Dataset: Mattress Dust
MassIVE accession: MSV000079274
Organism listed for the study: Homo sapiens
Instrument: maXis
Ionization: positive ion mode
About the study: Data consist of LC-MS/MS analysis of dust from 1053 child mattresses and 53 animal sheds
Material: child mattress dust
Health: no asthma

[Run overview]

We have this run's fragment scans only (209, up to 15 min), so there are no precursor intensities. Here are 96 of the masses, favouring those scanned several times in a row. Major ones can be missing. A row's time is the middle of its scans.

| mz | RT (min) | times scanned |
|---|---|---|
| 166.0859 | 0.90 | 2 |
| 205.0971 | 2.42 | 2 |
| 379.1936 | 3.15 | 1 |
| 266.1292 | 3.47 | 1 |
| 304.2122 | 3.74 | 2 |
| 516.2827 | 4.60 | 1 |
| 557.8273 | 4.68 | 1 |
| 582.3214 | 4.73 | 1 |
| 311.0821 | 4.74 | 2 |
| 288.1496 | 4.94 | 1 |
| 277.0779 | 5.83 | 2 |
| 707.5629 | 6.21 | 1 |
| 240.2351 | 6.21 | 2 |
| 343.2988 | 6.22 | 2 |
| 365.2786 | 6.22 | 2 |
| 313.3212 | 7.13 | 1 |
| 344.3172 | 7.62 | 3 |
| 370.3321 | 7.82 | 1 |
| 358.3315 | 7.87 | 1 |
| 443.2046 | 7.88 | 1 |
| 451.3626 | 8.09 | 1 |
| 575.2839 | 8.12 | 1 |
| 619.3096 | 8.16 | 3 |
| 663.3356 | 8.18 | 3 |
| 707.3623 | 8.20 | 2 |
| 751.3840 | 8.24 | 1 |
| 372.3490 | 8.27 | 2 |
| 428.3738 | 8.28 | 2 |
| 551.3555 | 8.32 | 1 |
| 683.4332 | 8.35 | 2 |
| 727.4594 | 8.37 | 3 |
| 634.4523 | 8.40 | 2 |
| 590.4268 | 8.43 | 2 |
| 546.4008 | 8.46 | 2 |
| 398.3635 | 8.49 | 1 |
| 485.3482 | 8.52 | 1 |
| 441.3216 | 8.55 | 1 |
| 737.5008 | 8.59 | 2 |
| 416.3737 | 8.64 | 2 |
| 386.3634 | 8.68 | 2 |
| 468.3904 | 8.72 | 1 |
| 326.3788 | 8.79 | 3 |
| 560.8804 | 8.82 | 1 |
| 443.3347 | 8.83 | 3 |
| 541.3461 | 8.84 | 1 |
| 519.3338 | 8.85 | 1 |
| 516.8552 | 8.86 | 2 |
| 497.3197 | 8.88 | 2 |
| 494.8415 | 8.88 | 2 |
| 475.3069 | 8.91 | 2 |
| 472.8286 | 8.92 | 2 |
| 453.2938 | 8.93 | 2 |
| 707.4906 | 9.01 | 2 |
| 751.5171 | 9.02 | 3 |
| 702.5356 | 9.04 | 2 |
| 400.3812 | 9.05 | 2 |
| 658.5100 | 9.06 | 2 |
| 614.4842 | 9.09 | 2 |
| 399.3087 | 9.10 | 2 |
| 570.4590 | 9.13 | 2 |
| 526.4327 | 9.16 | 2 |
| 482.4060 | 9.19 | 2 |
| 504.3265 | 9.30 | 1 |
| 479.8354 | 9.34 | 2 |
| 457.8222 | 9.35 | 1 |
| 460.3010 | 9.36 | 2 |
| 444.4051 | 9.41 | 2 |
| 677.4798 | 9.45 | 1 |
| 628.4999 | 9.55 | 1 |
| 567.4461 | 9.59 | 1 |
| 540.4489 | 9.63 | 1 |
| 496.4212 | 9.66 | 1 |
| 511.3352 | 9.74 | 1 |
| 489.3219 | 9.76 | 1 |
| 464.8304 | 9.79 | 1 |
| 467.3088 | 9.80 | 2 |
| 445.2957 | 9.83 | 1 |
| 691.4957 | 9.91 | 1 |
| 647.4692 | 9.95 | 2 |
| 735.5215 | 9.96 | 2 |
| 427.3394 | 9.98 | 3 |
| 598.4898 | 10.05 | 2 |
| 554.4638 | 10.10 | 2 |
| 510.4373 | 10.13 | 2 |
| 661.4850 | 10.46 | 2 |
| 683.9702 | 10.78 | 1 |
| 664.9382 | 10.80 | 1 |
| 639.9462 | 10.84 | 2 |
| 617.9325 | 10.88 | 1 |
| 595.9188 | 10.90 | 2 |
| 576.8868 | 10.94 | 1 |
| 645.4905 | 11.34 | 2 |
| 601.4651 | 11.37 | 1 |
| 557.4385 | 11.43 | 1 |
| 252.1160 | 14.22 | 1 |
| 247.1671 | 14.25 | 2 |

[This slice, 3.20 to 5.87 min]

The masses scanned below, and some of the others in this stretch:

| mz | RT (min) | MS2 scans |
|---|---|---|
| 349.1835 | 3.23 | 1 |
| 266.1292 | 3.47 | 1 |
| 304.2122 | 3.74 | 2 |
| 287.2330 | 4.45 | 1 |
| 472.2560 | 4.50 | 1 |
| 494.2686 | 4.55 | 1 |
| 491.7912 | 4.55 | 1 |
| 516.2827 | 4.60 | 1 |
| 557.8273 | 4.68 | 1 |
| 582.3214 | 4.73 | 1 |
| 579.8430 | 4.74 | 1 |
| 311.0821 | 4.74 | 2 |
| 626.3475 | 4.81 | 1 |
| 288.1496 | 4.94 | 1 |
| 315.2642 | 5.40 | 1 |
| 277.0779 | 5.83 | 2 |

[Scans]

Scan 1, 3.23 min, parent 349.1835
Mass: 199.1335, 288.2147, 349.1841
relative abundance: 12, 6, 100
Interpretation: heptaethylene glycol, OCCOCCOCCOCCOCCOCCOCCO; C14H30O8, [M+Na]+. No standard was run. Confidence 0.90. Class: Organooxygen compounds. Another ion of the same compound would help confirm this.
Assigned peaks:
  199.1335 C11H19O3+
  349.1841 C14H30NaO8+ (precursor)

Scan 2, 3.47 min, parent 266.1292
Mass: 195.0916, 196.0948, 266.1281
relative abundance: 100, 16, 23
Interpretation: Likely formula C16H15N3O ([M+H]+, ion C16H16N3O+). Confidence 0.86.
Assigned peaks:
  195.0916 C13H11N2+ (loss of C3H5NO)
  266.1281 C16H16N3O+ (precursor)

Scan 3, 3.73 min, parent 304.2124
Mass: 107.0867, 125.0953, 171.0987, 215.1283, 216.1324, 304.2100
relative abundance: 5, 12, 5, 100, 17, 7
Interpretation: Likely formula C15H30NO5 ([M]+, ion C15H30NO5+). Confidence 0.79.
Candidates for C15H30NO5 [M]+, with the chance of each:
  C[N+](C)(CCO)CCOC(=O)CCCCCCCC(=O)O (in silico), p=18%
  not listed, p=82%
Assigned peaks:
  107.0867 C8H11+
  125.0953 C8H13O+
  215.1283 C11H19O4+ (loss of C4H11NO)
  304.2100 C15H30NO5+ (precursor)

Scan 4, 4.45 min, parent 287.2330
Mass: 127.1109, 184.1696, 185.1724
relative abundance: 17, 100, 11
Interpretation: [M+H]+ of C15H30N2O3, probably carboxymethyl-dimethyl-[3-(octanoylamino)propyl]azanium, CCCCCCCC(=O)NCCC[N+](C)(C)CC(=O)[O-]. Confidence 0.82.
Candidates for C15H30N2O3 [M+H]+, with the chance of each:
  carboxymethyl-dimethyl-[3-(octanoylamino)propyl]azanium, CCCCCCCC(=O)NCCC[N+](C)(C)CC(=O)[O-], p=82%
  not listed, p=18%
Assigned peaks:
  127.1109 C8H15O+ from *C(=O)CCCCCCC
  184.1696 C11H22NO+ from *CCCNC(=O)CCCCCCC

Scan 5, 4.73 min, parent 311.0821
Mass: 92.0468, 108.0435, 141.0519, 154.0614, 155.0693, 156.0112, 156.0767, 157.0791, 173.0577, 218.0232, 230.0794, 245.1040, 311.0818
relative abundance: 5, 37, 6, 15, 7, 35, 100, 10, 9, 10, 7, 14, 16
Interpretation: [M+H]+ of C12H14N4O4S, probably Sulfadimethoxine, COc1cc(NS(=O)(=O)c2ccc(N)cc2)nc(OC)n1. Confidence 0.78. Class: Benzene and substituted derivatives.
Candidates for C12H14N4O4S [M+H]+, with the chance of each:
  Sulfadimethoxine, COc1cc(NS(=O)(=O)c2ccc(N)cc2)nc(OC)n1, p=78%
  sulphamoprine, COc1cc(OC)nc(NS(=O)(=O)c2ccc(N)cc2)n1, p=9%
  Sulfadoxine, COc1ncnc(NS(=O)(=O)c2ccc(N)cc2)c1OC, p=5%
  not listed, p=8%
Assigned peaks:
  108.0435 C6H6NO+
  154.0614 C6H8N3O2+ from *Nc1cc(OC)nc(OC)n1
  155.0693 C8H11O3+
  156.0112 C6H6NO2S+ from *S(=O)(=O)c1ccc(N)cc1
  156.0767 C6H10N3O2+ from *Nc1cc(OC)nc(OC)n1
  218.0232 C6H8N3O4S+ from *S(=O)(=O)Nc1cc(OC)nc(OC)n1
  245.1040 C12H13N4O2+ (loss of H2O2S)
  311.0818 C12H15N4O4S+ (precursor)

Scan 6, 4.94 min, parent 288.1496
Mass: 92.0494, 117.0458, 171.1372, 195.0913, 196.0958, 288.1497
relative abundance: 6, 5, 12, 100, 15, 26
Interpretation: Tentatively Triphenylguanidine, c1ccc(N=C(Nc2ccccc2)Nc2ccccc2)cc1 (C19H17N3, [M+H]+). Confidence 0.64.
Candidates for C19H17N3 [M+H]+, with the chance of each:
  Triphenylguanidine, c1ccc(N=C(Nc2ccccc2)Nc2ccccc2)cc1, p=64%
  not listed, p=36%
Assigned peaks:
  92.0494 C6H6N+
  117.0458 C7H5N2+
  195.0913 C13H11N2+ (loss of C6H7N)
  288.1497 C19H18N3+ (precursor)

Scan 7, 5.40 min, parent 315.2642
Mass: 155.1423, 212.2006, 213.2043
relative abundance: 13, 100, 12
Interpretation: Tentatively 2-[3-(decanoylamino)propyl-dimethylazaniumyl]acetate, CCCCCCCCCC(=O)NCCC[N+](C)(C)CC(=O)[O-] (C17H34N2O3, [M+H]+). Confidence 0.54.
Candidates for C17H34N2O3 [M+H]+, with the chance of each:
  2-[3-(decanoylamino)propyl-dimethylazaniumyl]acetate, CCCCCCCCCC(=O)NCCC[N+](C)(C)CC(=O)[O-], p=54%
  not listed, p=46%
Assigned peaks:
  155.1423 C10H19O+
  212.2006 C13H26NO+

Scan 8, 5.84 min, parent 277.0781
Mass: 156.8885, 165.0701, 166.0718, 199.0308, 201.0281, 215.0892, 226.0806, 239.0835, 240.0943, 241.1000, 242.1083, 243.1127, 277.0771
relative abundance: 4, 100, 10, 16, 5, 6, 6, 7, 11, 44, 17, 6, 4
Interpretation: [M+H-H2O]+ of C19H15ClO, probably (2-Chlorophenyl)diphenylmethanol, OC(c1ccccc1)(c1ccccc1)c1ccccc1Cl. Confidence 0.76. Class: Triphenyl compounds.
Candidates for C19H15ClO [M+H-H2O]+, with the chance of each:
  (2-Chlorophenyl)diphenylmethanol, OC(c1ccccc1)(c1ccccc1)c1ccccc1Cl, p=76%
  not listed, p=24%
Assigned peaks:
  165.0701 C13H9+
  199.0308 C13H8Cl+ (loss of C6H6)
  241.1000 C19H13+ (loss of HCl)
  277.0771 C19H14Cl+ (precursor)

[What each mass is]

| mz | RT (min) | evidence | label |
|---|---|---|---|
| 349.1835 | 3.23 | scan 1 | likely heptaethylene glycol, C14H30O8 [M+Na]+, usually a lab contaminant |
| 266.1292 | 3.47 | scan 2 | probably C16H15N3O [M+H]+ |
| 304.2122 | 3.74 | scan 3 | probably C15H30NO5 [M]+ |
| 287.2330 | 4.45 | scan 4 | likely carboxymethyl-dimethyl-[3-(octanoylamino)propyl]azanium, C15H30N2O3 [M+H]+, usually a lab contaminant |
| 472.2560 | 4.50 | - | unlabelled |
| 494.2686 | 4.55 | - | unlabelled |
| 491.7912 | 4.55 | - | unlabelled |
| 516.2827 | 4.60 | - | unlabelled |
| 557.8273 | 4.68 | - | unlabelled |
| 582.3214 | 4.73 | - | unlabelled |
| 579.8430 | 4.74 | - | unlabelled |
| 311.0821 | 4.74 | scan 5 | likely Sulfadimethoxine, C12H14N4O4S [M+H]+, often an added standard |
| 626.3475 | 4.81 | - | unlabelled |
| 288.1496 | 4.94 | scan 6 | tentatively Triphenylguanidine, C19H17N3 [M+H]+, usually a lab contaminant |
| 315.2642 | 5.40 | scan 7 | tentatively 2-[3-(decanoylamino)propyl-dimethylazaniumyl]acetate, C17H34N2O3 [M+H]+, usually a lab contaminant |
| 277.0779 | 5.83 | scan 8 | likely (2-Chlorophenyl)diphenylmethanol, C19H15ClO [M+H-H2O]+ |